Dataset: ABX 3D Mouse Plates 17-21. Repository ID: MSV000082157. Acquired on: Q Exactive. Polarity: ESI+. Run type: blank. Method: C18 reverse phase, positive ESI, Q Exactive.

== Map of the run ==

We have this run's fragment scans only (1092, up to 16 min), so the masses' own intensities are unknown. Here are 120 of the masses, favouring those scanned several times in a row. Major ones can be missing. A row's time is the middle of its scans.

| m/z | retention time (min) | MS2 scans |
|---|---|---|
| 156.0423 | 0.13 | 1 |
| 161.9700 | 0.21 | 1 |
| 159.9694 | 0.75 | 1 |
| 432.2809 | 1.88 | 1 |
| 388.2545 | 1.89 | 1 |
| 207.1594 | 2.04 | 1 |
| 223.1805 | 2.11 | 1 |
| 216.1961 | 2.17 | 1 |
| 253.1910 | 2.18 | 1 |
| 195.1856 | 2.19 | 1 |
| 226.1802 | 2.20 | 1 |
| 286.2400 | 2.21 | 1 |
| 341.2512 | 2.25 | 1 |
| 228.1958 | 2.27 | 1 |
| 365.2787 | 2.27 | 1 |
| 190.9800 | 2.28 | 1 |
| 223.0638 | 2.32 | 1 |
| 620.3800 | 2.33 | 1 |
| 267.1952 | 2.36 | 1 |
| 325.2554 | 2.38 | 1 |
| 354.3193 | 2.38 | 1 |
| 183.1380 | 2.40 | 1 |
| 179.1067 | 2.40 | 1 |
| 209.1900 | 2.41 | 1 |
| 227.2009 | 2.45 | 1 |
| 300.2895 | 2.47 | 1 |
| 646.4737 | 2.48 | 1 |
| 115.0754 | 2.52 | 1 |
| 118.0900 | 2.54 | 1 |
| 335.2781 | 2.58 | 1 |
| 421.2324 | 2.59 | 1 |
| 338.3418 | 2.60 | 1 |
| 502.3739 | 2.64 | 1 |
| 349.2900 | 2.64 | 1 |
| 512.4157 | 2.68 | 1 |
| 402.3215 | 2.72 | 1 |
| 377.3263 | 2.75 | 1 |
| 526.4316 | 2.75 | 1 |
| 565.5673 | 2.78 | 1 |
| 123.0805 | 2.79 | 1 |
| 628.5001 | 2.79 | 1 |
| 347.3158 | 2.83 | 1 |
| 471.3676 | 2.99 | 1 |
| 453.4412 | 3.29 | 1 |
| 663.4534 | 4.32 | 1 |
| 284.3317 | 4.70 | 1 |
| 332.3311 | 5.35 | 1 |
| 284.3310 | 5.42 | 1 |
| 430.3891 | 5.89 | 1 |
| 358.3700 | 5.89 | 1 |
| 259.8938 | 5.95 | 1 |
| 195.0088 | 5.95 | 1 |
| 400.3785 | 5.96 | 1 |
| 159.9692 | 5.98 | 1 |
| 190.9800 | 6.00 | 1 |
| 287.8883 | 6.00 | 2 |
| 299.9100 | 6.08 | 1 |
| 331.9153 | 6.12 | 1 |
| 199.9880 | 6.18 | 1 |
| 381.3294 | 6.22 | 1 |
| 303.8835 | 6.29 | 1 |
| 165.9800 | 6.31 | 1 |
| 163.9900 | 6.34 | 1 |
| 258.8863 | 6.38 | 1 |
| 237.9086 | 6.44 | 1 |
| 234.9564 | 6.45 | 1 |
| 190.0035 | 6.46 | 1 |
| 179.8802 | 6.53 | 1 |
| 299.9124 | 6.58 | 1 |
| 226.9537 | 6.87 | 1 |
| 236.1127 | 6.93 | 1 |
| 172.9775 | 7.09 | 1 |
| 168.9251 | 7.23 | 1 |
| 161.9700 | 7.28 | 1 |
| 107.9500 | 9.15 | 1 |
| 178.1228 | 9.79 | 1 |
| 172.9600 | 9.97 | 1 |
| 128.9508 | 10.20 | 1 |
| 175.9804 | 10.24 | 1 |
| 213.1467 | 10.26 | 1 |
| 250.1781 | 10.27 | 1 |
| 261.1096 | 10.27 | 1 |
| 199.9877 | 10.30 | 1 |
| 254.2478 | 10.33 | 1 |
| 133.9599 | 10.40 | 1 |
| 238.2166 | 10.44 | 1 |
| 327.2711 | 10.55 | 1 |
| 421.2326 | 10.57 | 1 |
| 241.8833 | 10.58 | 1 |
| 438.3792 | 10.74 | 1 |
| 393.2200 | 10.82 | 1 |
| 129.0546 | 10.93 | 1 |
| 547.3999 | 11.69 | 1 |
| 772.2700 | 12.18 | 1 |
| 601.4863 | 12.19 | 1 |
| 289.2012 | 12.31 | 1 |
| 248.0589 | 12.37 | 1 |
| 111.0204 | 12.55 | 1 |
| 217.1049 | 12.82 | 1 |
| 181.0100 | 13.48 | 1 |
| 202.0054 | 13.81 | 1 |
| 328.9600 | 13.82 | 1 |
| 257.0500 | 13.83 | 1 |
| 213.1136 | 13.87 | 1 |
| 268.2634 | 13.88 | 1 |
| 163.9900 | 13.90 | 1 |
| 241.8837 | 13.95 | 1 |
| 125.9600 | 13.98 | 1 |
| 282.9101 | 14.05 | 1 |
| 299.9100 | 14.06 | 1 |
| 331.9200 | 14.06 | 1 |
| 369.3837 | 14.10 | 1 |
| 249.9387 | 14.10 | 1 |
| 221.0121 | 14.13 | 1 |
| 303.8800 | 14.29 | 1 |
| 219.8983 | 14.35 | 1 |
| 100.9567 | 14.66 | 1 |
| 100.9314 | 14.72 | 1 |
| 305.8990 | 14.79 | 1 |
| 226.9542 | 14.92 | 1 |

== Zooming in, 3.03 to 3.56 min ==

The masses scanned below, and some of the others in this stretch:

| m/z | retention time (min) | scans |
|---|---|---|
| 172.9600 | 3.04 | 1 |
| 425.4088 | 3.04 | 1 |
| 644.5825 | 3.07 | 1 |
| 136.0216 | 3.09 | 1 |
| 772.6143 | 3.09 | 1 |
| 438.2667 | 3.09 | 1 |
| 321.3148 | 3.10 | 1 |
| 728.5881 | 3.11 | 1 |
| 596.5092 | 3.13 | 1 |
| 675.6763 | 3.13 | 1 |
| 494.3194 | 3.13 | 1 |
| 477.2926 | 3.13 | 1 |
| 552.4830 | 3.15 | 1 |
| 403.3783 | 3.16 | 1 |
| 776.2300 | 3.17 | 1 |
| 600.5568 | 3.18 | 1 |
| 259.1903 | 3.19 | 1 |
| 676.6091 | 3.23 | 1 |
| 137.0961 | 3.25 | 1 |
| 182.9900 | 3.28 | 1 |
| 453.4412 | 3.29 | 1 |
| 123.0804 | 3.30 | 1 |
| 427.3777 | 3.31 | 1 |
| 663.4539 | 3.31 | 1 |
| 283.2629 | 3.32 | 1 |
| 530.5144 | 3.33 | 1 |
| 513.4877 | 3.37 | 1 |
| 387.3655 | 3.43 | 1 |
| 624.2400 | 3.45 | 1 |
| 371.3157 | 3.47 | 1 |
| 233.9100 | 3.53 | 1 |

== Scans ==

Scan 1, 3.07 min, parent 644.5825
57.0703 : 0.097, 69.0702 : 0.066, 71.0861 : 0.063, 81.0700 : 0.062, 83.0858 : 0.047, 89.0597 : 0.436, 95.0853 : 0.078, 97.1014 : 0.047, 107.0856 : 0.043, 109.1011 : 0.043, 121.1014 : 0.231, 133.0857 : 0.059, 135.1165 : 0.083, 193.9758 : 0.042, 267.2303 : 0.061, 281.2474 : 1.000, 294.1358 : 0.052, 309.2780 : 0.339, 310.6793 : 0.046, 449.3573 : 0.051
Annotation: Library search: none. Tentative formulas, best first: C38H78NO6+, score 0.87. If right, neutral C38H74O6, [M+NH4]+. If C38H78NO6+: fragments: 309.2780 C20H37O2+, 281.2474 C18H33O2+, 135.1165 C10H15+, 121.1014 C9H13+, 109.1011 C8H13+, 107.0856 C8H11+, 97.1014 C7H13+, 95.0853 C7H11+, 83.0858 C6H11+, 81.0700 C6H9+, 71.0861 C5H11+, 69.0702 C5H9+, 57.0703 C4H9+.

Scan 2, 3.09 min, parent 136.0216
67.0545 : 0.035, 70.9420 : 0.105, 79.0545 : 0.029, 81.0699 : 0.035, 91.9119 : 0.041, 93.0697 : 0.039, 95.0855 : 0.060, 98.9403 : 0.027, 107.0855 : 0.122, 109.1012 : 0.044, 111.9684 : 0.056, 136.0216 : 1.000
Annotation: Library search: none. Formula: undetermined.

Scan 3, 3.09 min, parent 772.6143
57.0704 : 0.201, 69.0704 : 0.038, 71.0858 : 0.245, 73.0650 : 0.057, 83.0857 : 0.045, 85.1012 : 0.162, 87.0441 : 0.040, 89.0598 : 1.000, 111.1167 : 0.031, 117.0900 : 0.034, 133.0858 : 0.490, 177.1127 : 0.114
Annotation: [M+NH4]+ of C40H82O12; a weak lead is CCCCCCCCCCCCCCCCCCOCCOCCOCCOCCOCCOCCOCCOCCOCCOCCOCCO or something close to it. Confidence 0.59. Likely class: Organooxygen compounds.
Peaks: 177.1127 = C8H17O4+ | 133.0858 = C6H13O3+ | 89.0598 = C4H9O2+ | 87.0441 = C4H7O2+ | 85.1012 = C6H13+ | 83.0857 = C6H11+ | 73.0650 = C4H9O+ | 71.0858 = C5H11+ | 57.0704 = C4H9+

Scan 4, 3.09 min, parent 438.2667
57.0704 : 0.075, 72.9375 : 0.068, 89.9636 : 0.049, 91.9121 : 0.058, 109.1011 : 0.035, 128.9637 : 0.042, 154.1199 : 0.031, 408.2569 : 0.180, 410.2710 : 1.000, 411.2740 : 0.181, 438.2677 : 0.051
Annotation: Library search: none. Tentative formulas, best first: C24H40NO4S+, score 0.77. If right, neutral C24H39NO4S, [M+H]+. If C24H40NO4S+: assigned product ions: 410.2710 C23H40NO3S+, 408.2569 C23H38NO3S+, 128.9637 C4HO3S+, 89.9636 CNO2S+, 57.0704 C4H9+. Neutral losses: CO to 410.2710, CH2O to 408.2569.

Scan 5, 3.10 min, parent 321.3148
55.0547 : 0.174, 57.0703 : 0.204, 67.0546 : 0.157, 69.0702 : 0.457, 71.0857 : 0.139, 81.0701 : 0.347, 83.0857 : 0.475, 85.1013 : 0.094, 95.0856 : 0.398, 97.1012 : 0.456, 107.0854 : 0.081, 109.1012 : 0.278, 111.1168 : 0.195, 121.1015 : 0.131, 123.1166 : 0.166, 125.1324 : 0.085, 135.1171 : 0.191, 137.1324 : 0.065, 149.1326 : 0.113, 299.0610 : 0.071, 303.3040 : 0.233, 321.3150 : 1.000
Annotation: Ion formula C22H41O+; adduct and structure open. Confidence 1.00. Likely class: Fatty Acyls.
Peaks: 321.3150 = C22H41O+ (precursor) | 303.3040 = C22H39+ | 149.1326 = C11H17+ | 137.1324 = C10H17+ | 135.1171 = C10H15+ | 125.1324 = C9H17+ | 123.1166 = C9H15+ | 121.1015 = C9H13+ | 111.1168 = C8H15+ | 109.1012 = C8H13+ | 107.0854 = C8H11+ | 97.1012 = C7H13+ | 95.0856 = C7H11+ | 85.1013 = C6H13+ | 83.0857 = C6H11+ | 81.0701 = C6H9+ | 71.0857 = C5H11+ | 69.0702 = C5H9+ | 67.0546 = C5H7+ | 57.0703 = C4H9+ | 55.0547 = C4H7+

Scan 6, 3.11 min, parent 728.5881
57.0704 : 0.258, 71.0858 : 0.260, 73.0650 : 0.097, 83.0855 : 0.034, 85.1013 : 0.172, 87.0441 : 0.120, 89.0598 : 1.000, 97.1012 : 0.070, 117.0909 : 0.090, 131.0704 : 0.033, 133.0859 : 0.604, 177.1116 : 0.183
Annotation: [M+NH4]+ of C38H78O11; a weak lead is CCCCCCCCCCCCCCCCCCOCCOCCOCCOCCOCCOCCOCCOCCOCCOCCO or something close to it. Confidence 0.69. Likely class: Organooxygen compounds.
Peaks: 117.0909 = C6H13O2+ | 97.1012 = C7H13+ | 87.0441 = C4H7O2+ | 85.1013 = C6H13+ | 73.0650 = C4H9O+ | 71.0858 = C5H11+ | 57.0704 = C4H9+

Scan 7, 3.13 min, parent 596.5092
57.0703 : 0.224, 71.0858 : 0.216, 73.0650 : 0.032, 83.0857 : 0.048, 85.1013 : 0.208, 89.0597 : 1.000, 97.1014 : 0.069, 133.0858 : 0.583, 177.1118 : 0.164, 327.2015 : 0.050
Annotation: [M+NH4]+ of C32H66O8; a weak lead is CCCCCCCCCCCCCCCCCCOCCOCCOCCOCCOCCOCCOCCO or something close to it. Confidence 0.51. Likely class: Organooxygen compounds.
Peaks: 327.2015 = C14H31O8+ | 97.1014 = C7H13+ | 85.1013 = C6H13+ | 83.0857 = C6H11+ | 71.0858 = C5H11+ | 57.0703 = C4H9+

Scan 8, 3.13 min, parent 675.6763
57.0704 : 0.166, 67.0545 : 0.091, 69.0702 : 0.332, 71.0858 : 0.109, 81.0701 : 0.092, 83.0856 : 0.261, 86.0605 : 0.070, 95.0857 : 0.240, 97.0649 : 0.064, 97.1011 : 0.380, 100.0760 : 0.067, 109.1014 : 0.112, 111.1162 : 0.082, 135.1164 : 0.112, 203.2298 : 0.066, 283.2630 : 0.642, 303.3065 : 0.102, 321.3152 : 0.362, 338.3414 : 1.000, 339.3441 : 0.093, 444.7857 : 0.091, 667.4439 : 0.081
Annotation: Ion formula probably C44H87N2O2+. Confidence 0.56.
Peaks: 338.3414 = C22H44NO+ | 321.3152 = C22H41O+ | 283.2630 = C18H35O2+ | 135.1164 = C10H15+ | 111.1162 = C8H15+ | 109.1014 = C8H13+ | 100.0760 = C5H10NO+ | 97.1011 = C7H13+ | 97.0649 = C6H9O+ | 95.0857 = C7H11+ | 86.0605 = C4H8NO+ | 83.0856 = C6H11+ | 81.0701 = C6H9+ | 71.0858 = C5H11+ | 69.0702 = C5H9+ | 67.0545 = C5H7+ | 57.0704 = C4H9+

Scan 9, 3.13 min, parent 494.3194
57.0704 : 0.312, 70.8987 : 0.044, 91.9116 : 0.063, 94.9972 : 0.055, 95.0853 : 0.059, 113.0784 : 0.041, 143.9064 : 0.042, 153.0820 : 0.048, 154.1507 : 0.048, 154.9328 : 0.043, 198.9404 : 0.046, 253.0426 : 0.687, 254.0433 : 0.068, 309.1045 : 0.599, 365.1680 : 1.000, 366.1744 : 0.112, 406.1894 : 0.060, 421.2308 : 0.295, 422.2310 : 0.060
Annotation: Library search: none. Formula: undetermined.

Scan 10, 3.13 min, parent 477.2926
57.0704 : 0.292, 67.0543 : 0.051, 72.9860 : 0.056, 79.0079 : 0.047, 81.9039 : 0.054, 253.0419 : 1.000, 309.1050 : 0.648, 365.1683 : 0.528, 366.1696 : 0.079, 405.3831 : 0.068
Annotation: Ion formula probably C28H43FO3P+. Confidence 0.62.
Chance of each structure for C28H42FO3P [M+H]+: CC(C)(C)c1ccc(OP(=O)(F)Oc2ccc(C(C)(C)C)cc2C(C)(C)C)c(C(C)(C)C)c1 31% | other 69%
Peaks: 365.1683 = C20H27FO3P+ | 309.1050 = C16H19FO3P+ | 67.0543 = C5H7+ | 57.0704 = C4H9+

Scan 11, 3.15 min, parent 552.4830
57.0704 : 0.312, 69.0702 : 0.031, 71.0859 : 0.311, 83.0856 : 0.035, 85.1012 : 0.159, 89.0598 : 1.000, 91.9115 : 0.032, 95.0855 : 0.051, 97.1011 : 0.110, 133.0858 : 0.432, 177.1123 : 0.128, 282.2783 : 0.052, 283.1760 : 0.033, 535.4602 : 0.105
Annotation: [M+NH4]+ of C30H62O7; a weak lead is CCCCCCCCCCCCCCCCCCOCCOCCOCCOCCOCCOCCO or something close to it. Confidence 0.66. Likely class: Organooxygen compounds.
Peaks: 282.2783 = C18H36NO+ | 97.1011 = C7H13+ | 95.0855 = C7H11+ | 85.1012 = C6H13+ | 71.0859 = C5H11+ | 57.0704 = C4H9+

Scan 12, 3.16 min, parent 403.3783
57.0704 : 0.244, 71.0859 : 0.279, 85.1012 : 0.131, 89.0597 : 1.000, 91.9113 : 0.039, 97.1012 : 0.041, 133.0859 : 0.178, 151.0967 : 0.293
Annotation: [M+H]+ of C24H50O4; probably 2-[2-(2-octadecoxyethoxy)ethoxy]ethanol, CCCCCCCCCCCCCCCCCCOCCOCCOCCO or a near isomer. Confidence 0.71. Likely class: Organooxygen compounds.
Peaks: 151.0967 = C6H15O4+ | 97.1012 = C7H13+ | 85.1012 = C6H13+ | 71.0859 = C5H11+ | 57.0704 = C4H9+

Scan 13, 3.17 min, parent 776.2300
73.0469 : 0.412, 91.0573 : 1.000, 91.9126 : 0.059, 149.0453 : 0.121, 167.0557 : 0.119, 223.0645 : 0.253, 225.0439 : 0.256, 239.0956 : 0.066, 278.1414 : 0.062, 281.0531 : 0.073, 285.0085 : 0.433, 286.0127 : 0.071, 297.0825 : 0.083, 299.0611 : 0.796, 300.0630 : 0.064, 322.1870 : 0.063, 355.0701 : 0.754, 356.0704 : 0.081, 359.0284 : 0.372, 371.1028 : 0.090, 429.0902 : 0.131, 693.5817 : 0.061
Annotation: Likely siloxane background ion. Confidence 0.95.

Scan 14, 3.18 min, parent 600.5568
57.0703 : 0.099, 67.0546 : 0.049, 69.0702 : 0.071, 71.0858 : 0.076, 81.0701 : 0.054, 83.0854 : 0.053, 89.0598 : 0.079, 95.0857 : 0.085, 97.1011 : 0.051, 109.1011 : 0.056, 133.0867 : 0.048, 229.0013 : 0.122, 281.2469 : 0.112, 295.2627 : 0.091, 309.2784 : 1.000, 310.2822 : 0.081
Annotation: Ion formula probably C36H74NO5+. Confidence 0.73.
Peaks: 309.2784 = C20H37O2+ | 295.2627 = C19H35O2+ | 281.2469 = C18H33O2+ | 109.1011 = C8H13+ | 97.1011 = C7H13+ | 95.0857 = C7H11+ | 83.0854 = C6H11+ | 81.0701 = C6H9+ | 71.0858 = C5H11+ | 69.0702 = C5H9+ | 67.0546 = C5H7+ | 57.0703 = C4H9+

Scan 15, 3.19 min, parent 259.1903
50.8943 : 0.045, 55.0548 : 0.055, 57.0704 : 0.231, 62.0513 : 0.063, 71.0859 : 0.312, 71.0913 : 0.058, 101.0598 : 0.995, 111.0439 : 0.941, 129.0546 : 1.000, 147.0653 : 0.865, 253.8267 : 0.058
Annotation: [M+H]+ of C14H26O4; probably Mono(2-ethylhexyl) adipate, CCCCC(CC)COC(=O)CCCCC(=O)O or a near isomer. Confidence 0.83. Likely class: Fatty Acyls.
Chance of each structure for C14H26O4 [M+H]+: Mono(2-ethylhexyl) adipate, CCCCC(CC)COC(=O)CCCCC(=O)O 24% | Diisobutyl adipate, CC(C)COC(=O)CCCCC(=O)OCC(C)C 4% | other 72%
Peaks: 147.0653 = C6H11O4+ | 129.0546 = C6H9O3+ | 111.0439 = C6H7O2+ | 101.0598 = C5H9O2+ | 71.0859 = C5H11+ | 57.0704 = C4H9+ | 55.0548 = C4H7+

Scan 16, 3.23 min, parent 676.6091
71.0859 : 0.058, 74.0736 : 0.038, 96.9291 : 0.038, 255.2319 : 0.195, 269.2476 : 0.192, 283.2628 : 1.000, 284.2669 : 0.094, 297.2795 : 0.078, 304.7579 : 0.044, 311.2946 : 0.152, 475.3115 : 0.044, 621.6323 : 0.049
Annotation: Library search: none. Tentative formulas, best first: C39H82NO7+, score 0.77. If C39H82NO7+: assigned ions: 311.2946 C20H39O2+, 297.2795 C19H37O2+, 283.2628 C18H35O2+, 269.2476 C17H33O2+, 255.2319 C16H31O2+, 71.0859 C5H11+.

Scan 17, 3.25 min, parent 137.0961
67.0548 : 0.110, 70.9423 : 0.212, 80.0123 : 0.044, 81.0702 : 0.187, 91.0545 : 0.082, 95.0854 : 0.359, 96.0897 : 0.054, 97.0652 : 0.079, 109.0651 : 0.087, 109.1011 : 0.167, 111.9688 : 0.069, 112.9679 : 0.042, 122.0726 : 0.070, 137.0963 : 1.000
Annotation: Ion formula C9H13O+; adduct and structure open. Confidence 1.00.
Chance of each structure for C9H12O [M+H]+: 4-Ethyl-2-methylphenol, CCc1ccc(O)c(C)c1 5% | 2-Ethyl-6-methylphenol, CCc1cccc(C)c1O 4% | Cc1ccc(C(C)O)cc1 4% | 2-Ethyl-4-methylphenol, CCc1cc(C)ccc1O 3% | other 84%
Peaks: 137.0963 = C9H13O+ (precursor) | 122.0726 = C8H10O+• | 109.1011 = C8H13+ | 109.0651 = C7H9O+ | 97.0652 = C6H9O+ | 95.0854 = C7H11+ | 91.0545 = C7H7+ | 81.0702 = C6H9+ | 67.0548 = C5H7+

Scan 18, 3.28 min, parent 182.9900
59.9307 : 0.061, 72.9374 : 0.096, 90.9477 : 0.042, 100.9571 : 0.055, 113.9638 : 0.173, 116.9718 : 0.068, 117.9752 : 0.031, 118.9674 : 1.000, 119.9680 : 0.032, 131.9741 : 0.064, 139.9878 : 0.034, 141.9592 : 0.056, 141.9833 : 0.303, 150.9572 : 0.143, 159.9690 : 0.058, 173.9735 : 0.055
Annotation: Likely inorganic or metal-containing ion. Confidence 0.80.

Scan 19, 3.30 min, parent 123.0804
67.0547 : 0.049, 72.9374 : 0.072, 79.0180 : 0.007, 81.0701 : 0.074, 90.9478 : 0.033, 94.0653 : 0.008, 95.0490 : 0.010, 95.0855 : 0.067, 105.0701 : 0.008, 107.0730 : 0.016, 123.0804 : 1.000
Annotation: Ion formula C8H11O+; adduct and structure open. Confidence 1.00.
Peaks: 123.0804 = C8H11O+ (precursor) | 105.0701 = C8H9+ | 95.0855 = C7H11+ | 95.0490 = C6H7O+ | 81.0701 = C6H9+ | 79.0180 = C5H3O+ | 67.0547 = C5H7+

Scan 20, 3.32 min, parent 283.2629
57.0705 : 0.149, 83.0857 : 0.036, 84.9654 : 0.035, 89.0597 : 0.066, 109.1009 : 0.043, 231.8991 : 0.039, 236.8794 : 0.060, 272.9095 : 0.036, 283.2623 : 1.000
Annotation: Ion formula C18H35O2+; adduct and structure open. Confidence 0.93.
Peaks: 283.2623 = C18H35O2+ (precursor) | 109.1009 = C8H13+ | 83.0857 = C6H11+ | 57.0705 = C4H9+

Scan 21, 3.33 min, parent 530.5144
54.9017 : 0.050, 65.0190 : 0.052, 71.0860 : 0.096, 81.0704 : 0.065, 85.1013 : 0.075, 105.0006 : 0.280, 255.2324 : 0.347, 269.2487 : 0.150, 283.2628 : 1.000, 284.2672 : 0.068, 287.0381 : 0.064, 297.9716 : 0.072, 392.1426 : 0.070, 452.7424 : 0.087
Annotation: Ion formula probably C32H68NO4+.
Peaks: 283.2628 = C18H35O2+ | 269.2487 = C17H33O2+ | 255.2324 = C16H31O2+ | 85.1013 = C6H13+ | 81.0704 = C6H9+ | 71.0860 = C5H11+

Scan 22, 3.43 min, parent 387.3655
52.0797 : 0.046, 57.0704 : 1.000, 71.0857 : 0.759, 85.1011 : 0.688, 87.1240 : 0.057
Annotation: Ion formula probably C24H51OS+. Confidence 0.60.
Chance of each structure for C24H50OS [M+H]+: 1-dodecylsulfinyldodecane, CCCCCCCCCCCCS(=O)CCCCCCCCCCCC 46% | other 54%
Peaks: 85.1011 = C6H13+ | 71.0857 = C5H11+ | 57.0704 = C4H9+

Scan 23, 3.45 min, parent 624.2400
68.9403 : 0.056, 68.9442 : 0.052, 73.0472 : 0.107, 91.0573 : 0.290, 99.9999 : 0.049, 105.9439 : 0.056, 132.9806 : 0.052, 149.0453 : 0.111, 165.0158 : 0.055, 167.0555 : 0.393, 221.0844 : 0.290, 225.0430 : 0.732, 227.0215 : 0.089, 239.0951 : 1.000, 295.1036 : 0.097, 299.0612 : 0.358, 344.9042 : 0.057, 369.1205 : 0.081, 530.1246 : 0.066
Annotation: Likely siloxane background ion. Confidence 0.95.

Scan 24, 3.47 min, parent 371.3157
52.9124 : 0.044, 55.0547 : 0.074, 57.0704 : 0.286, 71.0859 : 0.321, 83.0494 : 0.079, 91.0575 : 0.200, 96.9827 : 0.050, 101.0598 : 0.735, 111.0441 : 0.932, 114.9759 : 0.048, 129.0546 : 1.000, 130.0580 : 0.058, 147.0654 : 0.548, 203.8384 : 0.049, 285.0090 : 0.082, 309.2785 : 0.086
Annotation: Neutral formula C22H42O4 ([M+H]+); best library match Di(2-ethylhexyl) adipate, SMILES C(=O)(CCCCC(=O)OCC(CC)CCCC)OCC(CC)CCCC. (Lipids and lipid-like molecules > Fatty Acyls).
Peaks: 147.0654 = C6H11O4+ | 129.0546 = C6H9O3+ | 111.0441 = C6H7O2+ | 101.0598 = C5H9O2+ | 83.0494 = C5H7O+ | 71.0859 = C5H11+ | 57.0704 = C4H9+ | 55.0547 = C4H7+

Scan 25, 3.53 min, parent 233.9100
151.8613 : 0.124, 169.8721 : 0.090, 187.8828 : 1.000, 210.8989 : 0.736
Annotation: Likely inorganic or metal-containing ion. Confidence 0.80.

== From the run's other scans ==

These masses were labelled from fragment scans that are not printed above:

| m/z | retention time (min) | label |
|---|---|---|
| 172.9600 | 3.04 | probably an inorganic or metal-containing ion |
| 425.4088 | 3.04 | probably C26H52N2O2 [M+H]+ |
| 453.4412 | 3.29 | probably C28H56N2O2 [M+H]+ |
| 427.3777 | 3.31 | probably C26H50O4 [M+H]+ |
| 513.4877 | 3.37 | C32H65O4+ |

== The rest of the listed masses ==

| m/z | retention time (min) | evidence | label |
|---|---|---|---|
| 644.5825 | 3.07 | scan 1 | not assigned |
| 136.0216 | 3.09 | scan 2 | not assigned |
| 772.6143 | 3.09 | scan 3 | tentatively CCCCCCCCCCCCCCCCCCOCCOCCOCCOCCOCCOCCOCCOCCOCCOCCOCCO or an isomer, C40H82O12 [M+NH4]+, usually a lab contaminant |
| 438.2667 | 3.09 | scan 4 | not assigned |
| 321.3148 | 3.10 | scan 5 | C22H41O+ |
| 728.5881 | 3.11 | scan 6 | tentatively CCCCCCCCCCCCCCCCCCOCCOCCOCCOCCOCCOCCOCCOCCOCCOCCO or an isomer, C38H78O11 [M+NH4]+, usually a lab contaminant |
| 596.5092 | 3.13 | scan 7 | tentatively CCCCCCCCCCCCCCCCCCOCCOCCOCCOCCOCCOCCOCCO or an isomer, C32H66O8 [M+NH4]+, usually a lab contaminant |
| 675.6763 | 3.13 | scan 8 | tentatively C44H87N2O2+ |
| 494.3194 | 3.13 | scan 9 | not assigned |
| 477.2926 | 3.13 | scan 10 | tentatively C28H43FO3P+ |
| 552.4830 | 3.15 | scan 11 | tentatively CCCCCCCCCCCCCCCCCCOCCOCCOCCOCCOCCOCCO or an isomer, C30H62O7 [M+NH4]+, usually a lab contaminant |
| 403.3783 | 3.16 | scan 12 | likely 2-[2-(2-octadecoxyethoxy)ethoxy]ethanol or an isomer, C24H50O4 [M+H]+, usually a lab contaminant |
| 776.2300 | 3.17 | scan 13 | probably a siloxane background ion |
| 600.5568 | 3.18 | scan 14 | tentatively C36H74NO5+ |
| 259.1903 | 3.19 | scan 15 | likely Mono(2-ethylhexyl) adipate or an isomer, C14H26O4 [M+H]+, usually a lab contaminant |
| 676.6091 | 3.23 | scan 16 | not assigned |
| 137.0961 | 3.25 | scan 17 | C9H13O+ |
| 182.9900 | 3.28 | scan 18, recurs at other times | probably an inorganic or metal-containing ion (perhaps background, or a peak's tail) |
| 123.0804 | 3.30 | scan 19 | C8H11O+ |
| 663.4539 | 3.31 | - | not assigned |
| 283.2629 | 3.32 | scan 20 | C18H35O2+ |
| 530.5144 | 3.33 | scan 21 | tentatively C32H68NO4+ |
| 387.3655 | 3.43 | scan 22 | tentatively C24H51OS+ |
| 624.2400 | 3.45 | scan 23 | probably a siloxane background ion |
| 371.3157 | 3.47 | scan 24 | putatively Di(2-ethylhexyl) adipate, C22H42O4 [M+H]+, usually a lab contaminant |
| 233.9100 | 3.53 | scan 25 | probably an inorganic or metal-containing ion |